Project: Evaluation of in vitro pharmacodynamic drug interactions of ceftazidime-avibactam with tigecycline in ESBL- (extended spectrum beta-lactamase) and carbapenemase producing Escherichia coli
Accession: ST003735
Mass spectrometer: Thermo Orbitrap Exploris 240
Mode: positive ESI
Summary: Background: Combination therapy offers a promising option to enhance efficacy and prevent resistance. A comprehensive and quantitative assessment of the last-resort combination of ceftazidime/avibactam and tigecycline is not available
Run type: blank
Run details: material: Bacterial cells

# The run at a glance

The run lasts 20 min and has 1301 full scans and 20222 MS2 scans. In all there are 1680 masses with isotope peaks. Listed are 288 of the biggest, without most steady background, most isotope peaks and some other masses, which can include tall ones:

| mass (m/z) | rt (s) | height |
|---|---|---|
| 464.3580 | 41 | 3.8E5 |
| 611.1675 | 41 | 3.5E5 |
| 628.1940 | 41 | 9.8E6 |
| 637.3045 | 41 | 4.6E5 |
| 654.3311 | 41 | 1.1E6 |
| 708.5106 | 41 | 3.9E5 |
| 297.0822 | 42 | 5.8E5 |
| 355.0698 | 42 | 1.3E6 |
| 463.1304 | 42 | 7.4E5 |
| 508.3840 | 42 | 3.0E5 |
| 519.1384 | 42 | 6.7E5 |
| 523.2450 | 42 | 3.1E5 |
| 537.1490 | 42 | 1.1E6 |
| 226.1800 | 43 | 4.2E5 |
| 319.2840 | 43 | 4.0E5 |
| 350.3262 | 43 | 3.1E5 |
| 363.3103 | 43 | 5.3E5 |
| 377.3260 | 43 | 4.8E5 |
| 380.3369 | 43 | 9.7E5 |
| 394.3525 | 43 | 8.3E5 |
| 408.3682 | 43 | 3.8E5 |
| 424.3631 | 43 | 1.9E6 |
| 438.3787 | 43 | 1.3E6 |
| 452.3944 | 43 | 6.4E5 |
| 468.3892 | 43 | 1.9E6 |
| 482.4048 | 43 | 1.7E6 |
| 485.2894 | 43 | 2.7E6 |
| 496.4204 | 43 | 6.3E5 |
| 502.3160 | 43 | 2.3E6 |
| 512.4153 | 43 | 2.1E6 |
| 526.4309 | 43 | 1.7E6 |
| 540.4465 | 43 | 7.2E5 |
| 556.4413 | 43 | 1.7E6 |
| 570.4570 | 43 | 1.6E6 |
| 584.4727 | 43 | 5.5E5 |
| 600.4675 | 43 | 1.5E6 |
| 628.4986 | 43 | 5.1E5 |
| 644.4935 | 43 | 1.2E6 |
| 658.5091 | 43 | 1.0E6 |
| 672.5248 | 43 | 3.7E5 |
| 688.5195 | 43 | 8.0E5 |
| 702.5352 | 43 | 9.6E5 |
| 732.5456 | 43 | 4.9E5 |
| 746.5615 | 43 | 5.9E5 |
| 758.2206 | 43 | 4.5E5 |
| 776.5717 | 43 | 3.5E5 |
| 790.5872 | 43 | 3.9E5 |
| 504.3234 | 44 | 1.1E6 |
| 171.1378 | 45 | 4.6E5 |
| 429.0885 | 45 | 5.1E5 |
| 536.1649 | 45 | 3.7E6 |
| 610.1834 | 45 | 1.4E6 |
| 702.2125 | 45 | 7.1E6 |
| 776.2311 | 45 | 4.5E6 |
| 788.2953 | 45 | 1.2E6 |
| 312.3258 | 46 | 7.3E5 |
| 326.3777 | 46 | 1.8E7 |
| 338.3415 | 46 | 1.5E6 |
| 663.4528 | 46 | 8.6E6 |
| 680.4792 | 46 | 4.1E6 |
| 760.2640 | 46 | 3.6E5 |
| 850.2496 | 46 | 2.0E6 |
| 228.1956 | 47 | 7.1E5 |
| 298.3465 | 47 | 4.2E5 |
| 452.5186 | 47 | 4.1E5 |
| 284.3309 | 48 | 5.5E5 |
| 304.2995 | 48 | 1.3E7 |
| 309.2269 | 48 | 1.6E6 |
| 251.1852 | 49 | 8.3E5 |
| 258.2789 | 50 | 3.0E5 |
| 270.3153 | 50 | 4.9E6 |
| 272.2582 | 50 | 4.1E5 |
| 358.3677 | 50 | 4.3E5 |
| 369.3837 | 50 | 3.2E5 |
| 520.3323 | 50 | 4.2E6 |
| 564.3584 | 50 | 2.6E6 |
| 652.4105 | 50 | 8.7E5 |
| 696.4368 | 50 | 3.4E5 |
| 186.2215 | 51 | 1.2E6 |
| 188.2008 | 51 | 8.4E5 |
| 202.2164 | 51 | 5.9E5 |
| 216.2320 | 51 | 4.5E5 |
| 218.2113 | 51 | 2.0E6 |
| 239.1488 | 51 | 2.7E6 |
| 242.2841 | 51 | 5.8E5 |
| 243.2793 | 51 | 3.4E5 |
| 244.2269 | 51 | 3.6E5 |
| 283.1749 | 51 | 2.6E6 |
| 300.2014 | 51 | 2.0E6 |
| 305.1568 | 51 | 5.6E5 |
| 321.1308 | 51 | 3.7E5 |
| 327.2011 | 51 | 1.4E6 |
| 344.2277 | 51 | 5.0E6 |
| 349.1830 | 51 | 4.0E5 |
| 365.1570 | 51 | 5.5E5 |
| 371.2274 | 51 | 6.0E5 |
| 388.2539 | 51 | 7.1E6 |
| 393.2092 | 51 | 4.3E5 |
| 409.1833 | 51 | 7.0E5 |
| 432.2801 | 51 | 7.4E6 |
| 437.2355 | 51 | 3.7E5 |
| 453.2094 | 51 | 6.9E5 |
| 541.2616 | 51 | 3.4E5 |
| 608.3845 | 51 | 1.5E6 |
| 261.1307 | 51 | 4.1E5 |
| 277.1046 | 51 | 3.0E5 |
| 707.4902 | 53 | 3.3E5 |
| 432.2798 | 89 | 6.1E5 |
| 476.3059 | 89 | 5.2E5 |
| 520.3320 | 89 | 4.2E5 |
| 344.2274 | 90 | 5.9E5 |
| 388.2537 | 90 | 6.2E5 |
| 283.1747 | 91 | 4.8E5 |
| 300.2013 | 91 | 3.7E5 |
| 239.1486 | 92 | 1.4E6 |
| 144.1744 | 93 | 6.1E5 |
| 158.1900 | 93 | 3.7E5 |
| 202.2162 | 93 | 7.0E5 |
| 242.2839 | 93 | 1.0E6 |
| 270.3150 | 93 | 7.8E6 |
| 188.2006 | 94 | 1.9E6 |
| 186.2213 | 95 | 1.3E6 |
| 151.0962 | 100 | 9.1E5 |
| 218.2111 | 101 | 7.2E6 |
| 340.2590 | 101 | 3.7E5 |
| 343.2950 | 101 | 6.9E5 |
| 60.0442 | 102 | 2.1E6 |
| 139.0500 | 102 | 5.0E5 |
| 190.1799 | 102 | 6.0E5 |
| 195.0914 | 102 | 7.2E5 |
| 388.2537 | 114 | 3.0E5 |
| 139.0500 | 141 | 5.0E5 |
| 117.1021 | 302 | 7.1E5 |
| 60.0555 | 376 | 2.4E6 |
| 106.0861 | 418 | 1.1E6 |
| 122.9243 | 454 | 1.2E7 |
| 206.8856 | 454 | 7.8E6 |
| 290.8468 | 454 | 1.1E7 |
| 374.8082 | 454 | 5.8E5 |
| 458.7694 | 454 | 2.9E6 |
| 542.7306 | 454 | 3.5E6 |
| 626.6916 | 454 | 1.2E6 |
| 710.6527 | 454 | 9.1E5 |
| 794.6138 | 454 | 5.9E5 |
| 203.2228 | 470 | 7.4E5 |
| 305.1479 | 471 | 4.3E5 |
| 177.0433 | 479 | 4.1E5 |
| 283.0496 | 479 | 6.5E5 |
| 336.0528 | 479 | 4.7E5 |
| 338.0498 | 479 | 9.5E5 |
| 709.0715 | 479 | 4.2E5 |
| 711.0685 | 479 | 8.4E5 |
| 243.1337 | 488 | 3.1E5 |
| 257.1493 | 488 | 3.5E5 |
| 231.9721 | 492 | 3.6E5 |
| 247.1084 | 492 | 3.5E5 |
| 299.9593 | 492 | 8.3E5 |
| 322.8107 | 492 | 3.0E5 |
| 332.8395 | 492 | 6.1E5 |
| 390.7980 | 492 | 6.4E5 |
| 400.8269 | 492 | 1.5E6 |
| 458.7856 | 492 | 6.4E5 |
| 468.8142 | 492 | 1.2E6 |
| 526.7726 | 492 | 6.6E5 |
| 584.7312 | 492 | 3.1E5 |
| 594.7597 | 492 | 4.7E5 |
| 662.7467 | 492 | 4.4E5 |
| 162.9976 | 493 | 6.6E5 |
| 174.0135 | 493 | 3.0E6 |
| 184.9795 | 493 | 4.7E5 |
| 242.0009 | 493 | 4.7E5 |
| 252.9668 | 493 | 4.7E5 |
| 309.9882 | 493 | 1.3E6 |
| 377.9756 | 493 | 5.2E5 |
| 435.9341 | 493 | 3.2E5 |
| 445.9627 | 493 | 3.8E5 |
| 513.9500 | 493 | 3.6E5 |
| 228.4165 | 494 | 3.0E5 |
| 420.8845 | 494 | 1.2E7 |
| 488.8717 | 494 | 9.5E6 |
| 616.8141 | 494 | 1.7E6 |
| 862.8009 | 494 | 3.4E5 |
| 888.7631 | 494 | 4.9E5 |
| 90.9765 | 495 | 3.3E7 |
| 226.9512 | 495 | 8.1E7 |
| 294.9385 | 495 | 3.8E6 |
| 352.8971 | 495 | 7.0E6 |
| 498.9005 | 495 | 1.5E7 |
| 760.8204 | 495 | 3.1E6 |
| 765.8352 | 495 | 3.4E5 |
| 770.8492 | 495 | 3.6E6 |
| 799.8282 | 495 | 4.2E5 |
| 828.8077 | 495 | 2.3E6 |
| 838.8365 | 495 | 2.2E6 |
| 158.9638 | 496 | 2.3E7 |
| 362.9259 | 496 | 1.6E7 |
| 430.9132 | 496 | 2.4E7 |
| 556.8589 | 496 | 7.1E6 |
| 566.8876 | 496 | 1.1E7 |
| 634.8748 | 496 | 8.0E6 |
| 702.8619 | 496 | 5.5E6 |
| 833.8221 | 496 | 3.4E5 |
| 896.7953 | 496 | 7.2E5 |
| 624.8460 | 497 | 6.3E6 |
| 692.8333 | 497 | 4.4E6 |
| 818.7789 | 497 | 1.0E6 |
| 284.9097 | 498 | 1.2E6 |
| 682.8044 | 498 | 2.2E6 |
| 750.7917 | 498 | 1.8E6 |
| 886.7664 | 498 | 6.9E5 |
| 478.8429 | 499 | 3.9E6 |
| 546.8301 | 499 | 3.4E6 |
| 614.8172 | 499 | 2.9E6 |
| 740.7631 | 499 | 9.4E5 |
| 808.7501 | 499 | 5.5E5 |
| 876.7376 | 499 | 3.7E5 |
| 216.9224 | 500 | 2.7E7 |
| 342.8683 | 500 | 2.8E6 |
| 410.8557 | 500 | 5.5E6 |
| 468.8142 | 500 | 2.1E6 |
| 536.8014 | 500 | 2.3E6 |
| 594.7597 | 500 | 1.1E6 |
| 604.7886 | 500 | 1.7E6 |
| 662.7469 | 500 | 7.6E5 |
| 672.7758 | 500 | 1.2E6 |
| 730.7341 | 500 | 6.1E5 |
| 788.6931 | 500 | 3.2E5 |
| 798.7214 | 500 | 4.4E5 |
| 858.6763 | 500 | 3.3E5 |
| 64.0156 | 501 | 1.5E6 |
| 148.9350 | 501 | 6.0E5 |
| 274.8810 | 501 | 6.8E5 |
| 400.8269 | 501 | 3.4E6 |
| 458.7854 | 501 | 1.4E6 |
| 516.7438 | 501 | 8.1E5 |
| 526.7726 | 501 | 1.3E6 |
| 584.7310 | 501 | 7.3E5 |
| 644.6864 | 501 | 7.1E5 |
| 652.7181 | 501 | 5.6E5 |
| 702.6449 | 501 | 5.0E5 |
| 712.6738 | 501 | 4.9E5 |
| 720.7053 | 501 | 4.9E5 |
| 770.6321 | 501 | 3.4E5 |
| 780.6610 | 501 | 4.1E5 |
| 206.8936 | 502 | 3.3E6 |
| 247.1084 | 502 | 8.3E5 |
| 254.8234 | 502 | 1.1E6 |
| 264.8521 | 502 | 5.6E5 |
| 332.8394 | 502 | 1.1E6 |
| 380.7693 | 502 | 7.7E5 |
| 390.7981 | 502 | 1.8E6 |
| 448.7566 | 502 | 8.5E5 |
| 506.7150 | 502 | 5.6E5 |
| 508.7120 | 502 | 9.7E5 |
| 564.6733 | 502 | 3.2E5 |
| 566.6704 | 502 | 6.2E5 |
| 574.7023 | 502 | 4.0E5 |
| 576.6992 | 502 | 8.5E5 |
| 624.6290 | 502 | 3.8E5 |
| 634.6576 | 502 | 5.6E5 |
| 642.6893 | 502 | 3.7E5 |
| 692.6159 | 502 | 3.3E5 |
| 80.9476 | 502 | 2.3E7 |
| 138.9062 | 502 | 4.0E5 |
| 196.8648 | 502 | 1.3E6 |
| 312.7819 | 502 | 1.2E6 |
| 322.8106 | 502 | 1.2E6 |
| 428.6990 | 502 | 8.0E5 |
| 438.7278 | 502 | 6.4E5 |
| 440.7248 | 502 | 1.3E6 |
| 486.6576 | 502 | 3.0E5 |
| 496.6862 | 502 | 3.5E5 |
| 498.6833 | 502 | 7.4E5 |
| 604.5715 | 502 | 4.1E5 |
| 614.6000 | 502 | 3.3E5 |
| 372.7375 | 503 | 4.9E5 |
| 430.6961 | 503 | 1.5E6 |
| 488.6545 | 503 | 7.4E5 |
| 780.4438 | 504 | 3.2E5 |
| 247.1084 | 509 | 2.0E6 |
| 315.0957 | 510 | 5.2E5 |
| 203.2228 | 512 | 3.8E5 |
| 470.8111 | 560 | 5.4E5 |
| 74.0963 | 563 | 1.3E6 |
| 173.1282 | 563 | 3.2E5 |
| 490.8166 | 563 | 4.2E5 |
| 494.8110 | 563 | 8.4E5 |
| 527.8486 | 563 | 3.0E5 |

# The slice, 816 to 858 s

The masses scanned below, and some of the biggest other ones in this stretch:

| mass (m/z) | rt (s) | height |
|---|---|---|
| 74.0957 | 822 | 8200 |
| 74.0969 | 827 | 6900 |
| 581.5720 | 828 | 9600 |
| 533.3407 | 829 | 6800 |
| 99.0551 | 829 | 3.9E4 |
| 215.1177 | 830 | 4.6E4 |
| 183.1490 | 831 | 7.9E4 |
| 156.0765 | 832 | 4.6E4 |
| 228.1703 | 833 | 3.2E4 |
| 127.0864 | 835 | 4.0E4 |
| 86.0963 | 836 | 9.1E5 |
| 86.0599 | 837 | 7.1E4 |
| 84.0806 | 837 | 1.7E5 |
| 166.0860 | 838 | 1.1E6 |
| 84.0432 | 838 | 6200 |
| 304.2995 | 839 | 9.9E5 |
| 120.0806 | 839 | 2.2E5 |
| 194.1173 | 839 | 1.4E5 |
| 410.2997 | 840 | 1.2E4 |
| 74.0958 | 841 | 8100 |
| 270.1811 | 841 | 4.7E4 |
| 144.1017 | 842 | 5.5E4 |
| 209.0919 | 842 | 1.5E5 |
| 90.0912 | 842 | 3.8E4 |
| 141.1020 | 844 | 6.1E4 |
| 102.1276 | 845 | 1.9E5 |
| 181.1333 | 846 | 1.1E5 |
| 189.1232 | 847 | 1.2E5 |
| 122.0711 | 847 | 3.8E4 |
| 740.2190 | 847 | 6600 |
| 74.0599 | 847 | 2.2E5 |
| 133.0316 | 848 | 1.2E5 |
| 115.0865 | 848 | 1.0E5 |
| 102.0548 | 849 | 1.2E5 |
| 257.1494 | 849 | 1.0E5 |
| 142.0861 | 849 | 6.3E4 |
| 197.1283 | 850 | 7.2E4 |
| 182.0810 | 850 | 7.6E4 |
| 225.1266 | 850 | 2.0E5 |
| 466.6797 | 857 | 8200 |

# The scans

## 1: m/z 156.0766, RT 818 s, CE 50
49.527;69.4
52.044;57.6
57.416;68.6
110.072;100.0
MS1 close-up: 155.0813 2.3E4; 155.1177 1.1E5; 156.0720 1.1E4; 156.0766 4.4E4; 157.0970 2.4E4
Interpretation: The ion is C6H10N3O2+. This scan alone may not settle the call. Much of the strong signal is not assigned to this ion. The spectrum may be mixed.

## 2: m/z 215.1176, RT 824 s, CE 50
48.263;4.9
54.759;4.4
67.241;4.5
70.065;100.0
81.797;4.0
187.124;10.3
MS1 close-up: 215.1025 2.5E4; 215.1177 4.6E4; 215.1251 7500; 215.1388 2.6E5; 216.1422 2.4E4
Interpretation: The ion is C13H15N2O+. The spectrum may be mixed.
Peak formulas, by exact mass: m/z 187.124 C12H15N2+ loss of CO; m/z 70.065 C4H8N+

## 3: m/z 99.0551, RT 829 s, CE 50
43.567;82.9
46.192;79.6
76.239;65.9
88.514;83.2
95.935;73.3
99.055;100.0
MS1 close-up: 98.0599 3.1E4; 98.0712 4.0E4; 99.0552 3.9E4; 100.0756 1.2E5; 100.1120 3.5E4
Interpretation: Ion formula probably C4H7N2O+. Possibly formed in the source. Much of the strong signal is not assigned to this ion.

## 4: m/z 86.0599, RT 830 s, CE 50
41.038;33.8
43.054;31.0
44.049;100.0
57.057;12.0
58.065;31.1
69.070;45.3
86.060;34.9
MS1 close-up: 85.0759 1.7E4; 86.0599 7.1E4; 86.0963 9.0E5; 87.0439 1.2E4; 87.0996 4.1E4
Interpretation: Likely formula C4H7NO ([M+H]+, ion C4H8NO+). The spectrum may be mixed.
Chance of each structure for C4H7NO [M+H]+: pyrrolidin-3-one, O=C1CCNC1 (0.10); 2-methylazetidin-3-one, CC1NCC1=O (0.03); something else (0.87)
Peak formulas, by exact mass: m/z 86.060 precursor; m/z 58.065 C3H8N+ loss of CO; m/z 44.049 C2H6N+ loss of C2H2O; m/z 43.054 C3H7+ loss of HNCO; m/z 41.038 C3H5+ loss of CH3NO

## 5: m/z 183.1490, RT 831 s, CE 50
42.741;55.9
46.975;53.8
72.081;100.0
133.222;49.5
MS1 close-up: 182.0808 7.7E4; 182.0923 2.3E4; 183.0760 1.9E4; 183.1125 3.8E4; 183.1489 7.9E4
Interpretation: Ion formula probably C10H19N2O+. Possibly formed in the source. Much of the strong signal is not assigned to this ion.

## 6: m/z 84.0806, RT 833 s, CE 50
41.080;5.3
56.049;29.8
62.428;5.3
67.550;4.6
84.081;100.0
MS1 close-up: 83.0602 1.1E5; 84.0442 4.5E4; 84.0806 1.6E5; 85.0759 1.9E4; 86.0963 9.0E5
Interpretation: Likely formula C5H11NO ([M+H-H2O]+, ion C5H10N+). This scan alone may not settle the call.
Chance of each structure: Pentanenitrile, CCCCC#N as [M+H]+ (0.16); piperidin-4-ol, OC1CCNCC1 as [M+H-H2O]+ (0.03); something else (0.81)
Peak formulas, by exact mass: m/z 84.081 precursor; m/z 56.049 C3H6N+ loss of C2H4

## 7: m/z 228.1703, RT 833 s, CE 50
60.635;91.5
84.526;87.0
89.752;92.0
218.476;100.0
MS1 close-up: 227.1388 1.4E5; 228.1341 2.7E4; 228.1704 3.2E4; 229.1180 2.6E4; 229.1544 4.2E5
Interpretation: The ion is C11H22N3O2+. This scan alone may not settle the call. Much of the strong signal is not assigned to this ion. The spectrum may be mixed.

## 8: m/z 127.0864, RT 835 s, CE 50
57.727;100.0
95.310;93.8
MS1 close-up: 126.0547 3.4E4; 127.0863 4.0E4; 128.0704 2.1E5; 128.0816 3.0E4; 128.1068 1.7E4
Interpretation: Ion formula probably C6H11N2O+. Another ion of the same compound would help confirm this. Much of the strong signal is not assigned to this ion.

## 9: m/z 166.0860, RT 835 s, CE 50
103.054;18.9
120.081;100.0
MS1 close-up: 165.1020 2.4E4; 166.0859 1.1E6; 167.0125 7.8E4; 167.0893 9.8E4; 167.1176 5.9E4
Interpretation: Likely formula C9H11NO2 ([M+H]+, ion C9H12NO2+).
Chance of each structure for C9H11NO2 [M+H]+: Phenylalanine, NC(Cc1ccccc1)C(=O)O (0.26); something else (0.74)
Peak formulas, by exact mass: m/z 120.081 C8H10N+ loss of CH2O2; m/z 103.054 C8H7+ loss of CH5NO2

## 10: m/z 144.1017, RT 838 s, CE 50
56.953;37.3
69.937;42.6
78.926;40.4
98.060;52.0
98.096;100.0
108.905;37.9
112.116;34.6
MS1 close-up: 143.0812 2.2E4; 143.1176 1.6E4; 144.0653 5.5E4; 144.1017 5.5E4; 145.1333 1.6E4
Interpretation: The ion is C7H14NO2+. Much of the strong signal is not assigned to this ion. The spectrum may be mixed.

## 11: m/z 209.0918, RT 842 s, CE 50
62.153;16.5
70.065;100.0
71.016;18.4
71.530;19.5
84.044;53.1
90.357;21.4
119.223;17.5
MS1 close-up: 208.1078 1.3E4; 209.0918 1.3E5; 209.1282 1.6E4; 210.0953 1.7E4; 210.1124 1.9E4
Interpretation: The ion is C10H13N2O3+. Likely class: Carboxylic acids and derivatives.
Peak formulas, by exact mass: m/z 84.044 C4H6NO+; m/z 70.065 C4H8N+

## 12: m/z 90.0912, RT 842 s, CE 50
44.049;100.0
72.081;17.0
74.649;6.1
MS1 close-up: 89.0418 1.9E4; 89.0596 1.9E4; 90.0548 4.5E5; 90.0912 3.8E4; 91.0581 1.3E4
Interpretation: Likely formula C4H11NO ([M+H]+, ion C4H12NO+). Likely class: Organonitrogen compounds. The spectrum may be mixed.
Chance of each structure for C4H11NO [M+H]+: Dimethylethanolamine, CN(C)CCO (0.38); 2-(ethylamino)ethanol, CCNCCO (0.12); 3-(methylamino)propan-1-ol, CNCCCO (0.04); something else (0.46)
Peak formulas, by exact mass: m/z 72.081 C4H10N+ loss of H2O; m/z 44.049 C2H6N+ loss of C2H6O

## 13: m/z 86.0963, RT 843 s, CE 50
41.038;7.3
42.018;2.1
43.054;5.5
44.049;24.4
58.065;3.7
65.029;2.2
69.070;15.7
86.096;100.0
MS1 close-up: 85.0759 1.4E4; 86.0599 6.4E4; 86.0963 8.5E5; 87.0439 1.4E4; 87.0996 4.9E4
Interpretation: The ion is C5H12N+. Possibly formed in the source.
Peak formulas, by exact mass: m/z 86.096 precursor; m/z 69.070 C5H9+ loss of NH3; m/z 58.065 C3H8N+ loss of C2H4; m/z 44.049 C2H6N+ loss of C3H6; m/z 43.054 C3H7+ loss of C2H5N; m/z 41.038 C3H5+ loss of C2H7N

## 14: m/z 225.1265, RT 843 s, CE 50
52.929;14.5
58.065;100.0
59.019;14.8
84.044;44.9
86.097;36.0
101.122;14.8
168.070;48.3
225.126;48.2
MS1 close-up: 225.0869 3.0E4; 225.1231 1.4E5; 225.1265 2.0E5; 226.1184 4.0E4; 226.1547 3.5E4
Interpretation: The ion is C8H21N2O3S+. Likely class: Organic sulfonic acids and derivatives.
Peak formulas, by exact mass: m/z 225.126 precursor; m/z 168.070 C5H14NO3S+ loss of C3H7N; m/z 86.097 C5H12N+; m/z 84.044 C4H6NO+; m/z 58.065 C3H8N+

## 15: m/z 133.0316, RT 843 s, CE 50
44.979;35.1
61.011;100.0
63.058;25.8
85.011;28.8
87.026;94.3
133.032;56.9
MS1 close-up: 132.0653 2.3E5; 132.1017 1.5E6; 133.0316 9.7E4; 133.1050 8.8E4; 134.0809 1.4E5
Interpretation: The ion is C5H9O2S+.
Peak formulas, by exact mass: m/z 133.032 precursor; m/z 87.026 C4H7S+ loss of CH2O2; m/z 85.011 C4H5S+ loss of CH4O2; m/z 61.011 C2H5S+ loss of C3H4O2; m/z 44.979 CHS+ loss of C4H8O2

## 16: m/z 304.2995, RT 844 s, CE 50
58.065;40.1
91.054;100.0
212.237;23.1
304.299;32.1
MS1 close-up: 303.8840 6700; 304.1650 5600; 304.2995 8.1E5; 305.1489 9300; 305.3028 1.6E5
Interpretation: Benzododecinium, CCCCCCCCCCCC[N+](C)(C)Cc1ccccc1 or a close isomer (C21H38N, [M]+). Likely class: Benzene and substituted derivatives.
Peak formulas, by exact mass: m/z 304.299 precursor; m/z 212.237 C14H30N+ loss of C7H8; m/z 91.054 C7H7+; m/z 58.065 C3H8N+

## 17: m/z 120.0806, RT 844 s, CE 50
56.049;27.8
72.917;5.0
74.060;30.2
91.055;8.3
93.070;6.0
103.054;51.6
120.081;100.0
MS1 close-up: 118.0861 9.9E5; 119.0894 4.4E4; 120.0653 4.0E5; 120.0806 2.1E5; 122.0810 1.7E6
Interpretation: The ion is C8H10N+.
Peak formulas, by exact mass: m/z 120.081 precursor; m/z 103.054 C8H7+ loss of NH3; m/z 93.070 C7H9+ loss of HCN; m/z 91.055 C7H7+ loss of CH3N; m/z 56.049 C3H6N+ loss of C5H4

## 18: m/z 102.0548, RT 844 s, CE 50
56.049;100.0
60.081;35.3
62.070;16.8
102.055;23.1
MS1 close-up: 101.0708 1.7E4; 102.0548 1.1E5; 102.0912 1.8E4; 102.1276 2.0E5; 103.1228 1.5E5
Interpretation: The ion is C4H8NO2+. Possibly formed in the source.
Peak formulas, by exact mass: m/z 102.055 precursor; m/z 56.049 C3H6N+ loss of CH2O2

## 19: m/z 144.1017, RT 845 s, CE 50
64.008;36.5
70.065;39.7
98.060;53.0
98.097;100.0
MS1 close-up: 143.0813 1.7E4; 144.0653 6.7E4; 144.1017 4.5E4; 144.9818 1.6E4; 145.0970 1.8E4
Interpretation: The ion is C7H14NO2+. Likely class: Carboxylic acids and derivatives.
Peak formulas, by exact mass: m/z 98.097 C6H12N+ loss of CH2O2; m/z 98.060 C5H8NO+ loss of C2H6O; m/z 70.065 C4H8N+ loss of C3H6O2

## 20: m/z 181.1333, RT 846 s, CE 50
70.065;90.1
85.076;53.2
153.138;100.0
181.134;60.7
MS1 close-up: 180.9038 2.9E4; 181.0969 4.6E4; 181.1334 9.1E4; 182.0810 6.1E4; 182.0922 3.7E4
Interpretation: Likely formula C10H16N2O ([M+H]+, ion C10H17N2O+).
Chance of each structure for C10H16N2O [M+H]+: Smipine, O=CN1CCCCC1C1=NCCC1 (0.26); 2-(3,4-dihydro-2H-pyrrol-4-yl)piperidine-1-carbaldehyde, O=CN1CCCCC1C1C=NCC1 (0.03); something else (0.71)
Peak formulas, by exact mass: m/z 181.134 precursor; m/z 153.138 C9H17N2+ loss of CO; m/z 85.076 C4H9N2+ loss of C6H8O; m/z 70.065 C4H8N+

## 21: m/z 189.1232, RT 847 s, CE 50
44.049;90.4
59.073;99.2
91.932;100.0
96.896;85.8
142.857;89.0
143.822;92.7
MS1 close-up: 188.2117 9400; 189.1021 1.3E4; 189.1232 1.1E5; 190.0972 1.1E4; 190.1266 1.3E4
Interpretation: Ion formula probably C8H17N2O3+. Much of the strong signal is not assigned to this ion.

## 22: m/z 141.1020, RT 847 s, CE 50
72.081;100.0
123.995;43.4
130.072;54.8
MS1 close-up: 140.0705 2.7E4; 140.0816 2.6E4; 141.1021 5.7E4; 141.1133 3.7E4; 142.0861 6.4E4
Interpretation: The ion is C7H13N2O+.
Peak formulas, by exact mass: m/z 72.081 C4H10N+ loss of C3H3NO

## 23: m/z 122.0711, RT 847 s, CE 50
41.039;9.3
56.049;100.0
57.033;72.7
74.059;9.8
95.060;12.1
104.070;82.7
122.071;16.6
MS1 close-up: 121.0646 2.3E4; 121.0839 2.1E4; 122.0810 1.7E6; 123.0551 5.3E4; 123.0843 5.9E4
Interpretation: No confident formula. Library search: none. The spectrum may be mixed.

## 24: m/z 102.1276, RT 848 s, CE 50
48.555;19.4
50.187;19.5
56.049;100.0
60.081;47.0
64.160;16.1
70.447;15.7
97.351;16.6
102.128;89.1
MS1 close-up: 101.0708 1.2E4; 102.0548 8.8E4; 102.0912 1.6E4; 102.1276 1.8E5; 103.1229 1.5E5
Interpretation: Likely formula C6H15N ([M+H]+, ion C6H16N+).

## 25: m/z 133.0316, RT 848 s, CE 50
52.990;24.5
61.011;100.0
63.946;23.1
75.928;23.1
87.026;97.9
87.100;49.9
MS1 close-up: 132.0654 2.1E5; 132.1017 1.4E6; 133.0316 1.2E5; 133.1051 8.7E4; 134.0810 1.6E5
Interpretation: The ion is C5H9O2S+. This scan alone may not settle the call.
Chance of each structure for C5H8O2S [M+H]+: 3-methylsulfanyloxolan-2-one, CSC1CCOC1=O (0.17); something else (0.83)
Peak formulas, by exact mass: m/z 87.026 C4H7S+ loss of CH2O2; m/z 61.011 C2H5S+ loss of C3H4O2

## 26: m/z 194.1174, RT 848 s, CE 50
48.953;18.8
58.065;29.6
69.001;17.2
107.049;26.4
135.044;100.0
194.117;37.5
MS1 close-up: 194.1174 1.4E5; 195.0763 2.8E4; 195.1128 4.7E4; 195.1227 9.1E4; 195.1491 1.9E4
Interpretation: Losses from the precursor: C3H9N to 135.044. No confident formula. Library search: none.

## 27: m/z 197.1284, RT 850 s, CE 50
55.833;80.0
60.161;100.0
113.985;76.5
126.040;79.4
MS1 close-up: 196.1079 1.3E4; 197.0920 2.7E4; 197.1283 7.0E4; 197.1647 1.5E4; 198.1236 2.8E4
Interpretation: The ion is C10H17N2O2+. This scan alone may not settle the call. Much of the strong signal is not assigned to this ion.

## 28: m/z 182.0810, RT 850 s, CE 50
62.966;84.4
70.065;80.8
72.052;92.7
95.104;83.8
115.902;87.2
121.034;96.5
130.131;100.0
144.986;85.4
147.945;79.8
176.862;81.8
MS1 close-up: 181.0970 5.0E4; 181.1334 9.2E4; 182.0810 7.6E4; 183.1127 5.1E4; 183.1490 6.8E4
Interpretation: The ion is C9H12NO3+. This scan alone may not settle the call. Much of the strong signal is not assigned to this ion. The spectrum may be mixed.

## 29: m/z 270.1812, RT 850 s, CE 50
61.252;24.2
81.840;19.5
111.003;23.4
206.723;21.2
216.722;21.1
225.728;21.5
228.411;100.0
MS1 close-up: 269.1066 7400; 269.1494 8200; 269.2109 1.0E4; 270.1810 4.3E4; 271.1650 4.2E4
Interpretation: The ion is C13H24N3O3+. This scan alone may not settle the call. Much of the strong signal is not assigned to this ion.

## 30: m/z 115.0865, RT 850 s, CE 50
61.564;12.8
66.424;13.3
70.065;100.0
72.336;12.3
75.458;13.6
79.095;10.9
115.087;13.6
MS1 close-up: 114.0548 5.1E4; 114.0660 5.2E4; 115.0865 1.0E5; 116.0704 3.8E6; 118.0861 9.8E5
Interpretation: The ion is C5H11N2O+. Likely class: Carboxylic acids and derivatives. This scan alone may not settle the call.
Peak formulas, by exact mass: m/z 115.087 precursor; m/z 70.065 C4H8N+ loss of CH3NO

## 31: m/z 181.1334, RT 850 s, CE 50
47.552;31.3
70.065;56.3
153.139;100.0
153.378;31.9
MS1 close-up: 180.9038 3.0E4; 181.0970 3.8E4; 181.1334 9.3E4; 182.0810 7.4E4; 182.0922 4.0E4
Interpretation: The ion is C10H17N2O+. This scan alone may not settle the call.
Chance of each structure for C10H16N2O [M+H]+: Smipine, O=CN1CCCCC1C1=NCCC1 (0.24); 2-(3,4-dihydro-2H-pyrrol-4-yl)piperidine-1-carbaldehyde, O=CN1CCCCC1C1C=NCC1 (0.03); something else (0.73)
Peak formulas, by exact mass: m/z 153.139 C9H17N2+ loss of CO; m/z 70.065 C4H8N+

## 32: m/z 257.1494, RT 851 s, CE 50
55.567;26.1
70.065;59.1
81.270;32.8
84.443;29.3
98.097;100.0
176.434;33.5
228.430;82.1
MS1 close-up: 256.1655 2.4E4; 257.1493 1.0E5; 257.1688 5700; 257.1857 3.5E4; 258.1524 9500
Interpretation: Ion formula probably C12H21N2O4+. Much of the strong signal is not assigned to this ion.

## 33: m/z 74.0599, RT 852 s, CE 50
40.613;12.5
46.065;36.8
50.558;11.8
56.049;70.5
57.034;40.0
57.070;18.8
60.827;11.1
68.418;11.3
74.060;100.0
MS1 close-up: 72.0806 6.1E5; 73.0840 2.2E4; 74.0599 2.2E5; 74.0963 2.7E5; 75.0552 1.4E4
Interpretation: Likely formula C3H7NO ([M+H]+, ion C3H8NO+). The spectrum may be mixed.
Chance of each structure for C3H7NO [M+H]+: Aminoacetone, CC(=O)CN (0.39); Propanamide, CCC(N)=O (0.09); 2-aminoprop-2-en-1-ol, C=C(N)CO (0.03); something else (0.49)
Peak formulas, by exact mass: m/z 74.060 precursor; m/z 57.034 C3H5O+ loss of NH3; m/z 56.049 C3H6N+ loss of H2O; m/z 46.065 C2H8N+ loss of CO

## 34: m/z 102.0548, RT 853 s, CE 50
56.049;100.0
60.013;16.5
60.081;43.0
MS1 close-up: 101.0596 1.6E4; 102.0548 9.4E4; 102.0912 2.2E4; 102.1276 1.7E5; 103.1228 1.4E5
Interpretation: The ion is C4H8NO2+. Likely class: Carboxylic acids and derivatives. Possibly formed in the source.
Peak formulas, by exact mass: m/z 56.049 C3H6N+ loss of CH2O2

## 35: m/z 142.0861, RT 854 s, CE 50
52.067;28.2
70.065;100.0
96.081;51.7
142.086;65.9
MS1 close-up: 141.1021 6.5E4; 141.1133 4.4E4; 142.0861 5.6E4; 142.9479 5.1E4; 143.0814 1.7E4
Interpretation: The ion is C7H12NO2+.
Peak formulas, by exact mass: m/z 142.086 precursor; m/z 96.081 C6H10N+ loss of CH2O2; m/z 70.065 C4H8N+ loss of C3H4O2

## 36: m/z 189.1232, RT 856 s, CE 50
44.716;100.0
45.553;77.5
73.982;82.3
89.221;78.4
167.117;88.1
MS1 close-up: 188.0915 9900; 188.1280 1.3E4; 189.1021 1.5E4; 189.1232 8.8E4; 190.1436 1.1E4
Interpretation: The ion is C8H17N2O3+. This scan alone may not settle the call. Much of the strong signal is not assigned to this ion.

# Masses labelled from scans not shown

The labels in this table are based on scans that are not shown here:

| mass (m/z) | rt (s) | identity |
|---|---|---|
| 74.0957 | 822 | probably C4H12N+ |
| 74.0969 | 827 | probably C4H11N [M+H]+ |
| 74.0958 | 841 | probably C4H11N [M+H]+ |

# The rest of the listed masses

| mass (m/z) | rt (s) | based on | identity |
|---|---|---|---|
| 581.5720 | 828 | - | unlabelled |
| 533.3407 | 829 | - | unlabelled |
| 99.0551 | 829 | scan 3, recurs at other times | tentatively C4H7N2O+ (the spectrum may be mixed) (perhaps background, or a peak's tail) |
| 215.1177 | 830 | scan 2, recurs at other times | C13H15N2O+ (the spectrum may be mixed) (perhaps background, or a peak's tail) |
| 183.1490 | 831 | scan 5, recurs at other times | tentatively C10H19N2O+ (the spectrum may be mixed) (perhaps background, or a peak's tail) |
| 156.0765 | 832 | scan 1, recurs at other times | probably C6H10N3O2+ (the spectrum may be mixed) (perhaps background, or a peak's tail) |
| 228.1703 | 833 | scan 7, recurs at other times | probably C11H22N3O2+ (the spectrum may be mixed) (perhaps background, or a peak's tail) |
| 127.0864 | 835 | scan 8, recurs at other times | tentatively C6H11N2O+ (the spectrum may be mixed) (perhaps background, or a peak's tail) |
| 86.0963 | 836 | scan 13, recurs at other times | C5H12N+ (perhaps background, or a peak's tail) |
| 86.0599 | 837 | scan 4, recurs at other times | probably C4H7NO [M+H]+ (the spectrum may be mixed) (perhaps background, or a peak's tail) |
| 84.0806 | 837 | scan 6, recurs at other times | probably C5H11NO [M+H-H2O]+ (perhaps background, or a peak's tail) |
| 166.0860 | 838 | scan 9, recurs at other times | probably C9H11NO2 [M+H]+ (perhaps background, or a peak's tail) |
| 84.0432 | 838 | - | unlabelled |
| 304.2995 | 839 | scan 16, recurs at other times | Benzododecinium or an isomer, C21H38N [M]+, usually a lab contaminant (perhaps background, or a peak's tail) |
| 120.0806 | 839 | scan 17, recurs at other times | C8H10N+ (perhaps background, or a peak's tail) |
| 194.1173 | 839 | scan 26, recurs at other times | unlabelled (perhaps background, or a peak's tail) |
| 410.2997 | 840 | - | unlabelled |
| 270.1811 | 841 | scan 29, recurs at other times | probably C13H24N3O3+ (the spectrum may be mixed) (perhaps background, or a peak's tail) |
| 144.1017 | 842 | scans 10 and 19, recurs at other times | probably C7H14NO2+ (the spectrum may be mixed) (perhaps background, or a peak's tail) |
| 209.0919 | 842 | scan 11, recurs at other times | C10H13N2O3+ (perhaps background, or a peak's tail) |
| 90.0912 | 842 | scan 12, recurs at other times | probably C4H11NO [M+H]+ (the spectrum may be mixed) (perhaps background, or a peak's tail) |
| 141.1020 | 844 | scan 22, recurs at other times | C7H13N2O+ (perhaps background, or a peak's tail) |
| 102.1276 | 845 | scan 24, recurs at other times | probably C6H15N [M+H]+ (perhaps background, or a peak's tail) |
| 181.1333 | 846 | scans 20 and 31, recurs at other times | probably C10H16N2O [M+H]+ (perhaps background, or a peak's tail) |
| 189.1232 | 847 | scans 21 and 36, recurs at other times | tentatively C8H17N2O3+ (the spectrum may be mixed) (perhaps background, or a peak's tail) |
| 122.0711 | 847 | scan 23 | unlabelled |
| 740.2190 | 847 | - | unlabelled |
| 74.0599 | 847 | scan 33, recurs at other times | probably C3H7NO [M+H]+ (the spectrum may be mixed) (perhaps background, or a peak's tail) |
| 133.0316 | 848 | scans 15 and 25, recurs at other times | C5H9O2S+ (perhaps background, or a peak's tail) |
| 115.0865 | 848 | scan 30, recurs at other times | probably C5H11N2O+ (perhaps background, or a peak's tail) |
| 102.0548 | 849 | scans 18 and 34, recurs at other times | C4H8NO2+ (perhaps background, or a peak's tail) |
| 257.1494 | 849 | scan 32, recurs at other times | tentatively C12H21N2O4+ (the spectrum may be mixed) (perhaps background, or a peak's tail) |
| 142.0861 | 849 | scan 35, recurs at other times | C7H12NO2+ (perhaps background, or a peak's tail) |
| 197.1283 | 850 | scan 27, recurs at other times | probably C10H17N2O2+ (the spectrum may be mixed) (perhaps background, or a peak's tail) |
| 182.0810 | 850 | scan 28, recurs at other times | probably C9H12NO3+ (the spectrum may be mixed) (perhaps background, or a peak's tail) |
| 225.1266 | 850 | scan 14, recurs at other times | C8H21N2O3S+ (perhaps background, or a peak's tail) |
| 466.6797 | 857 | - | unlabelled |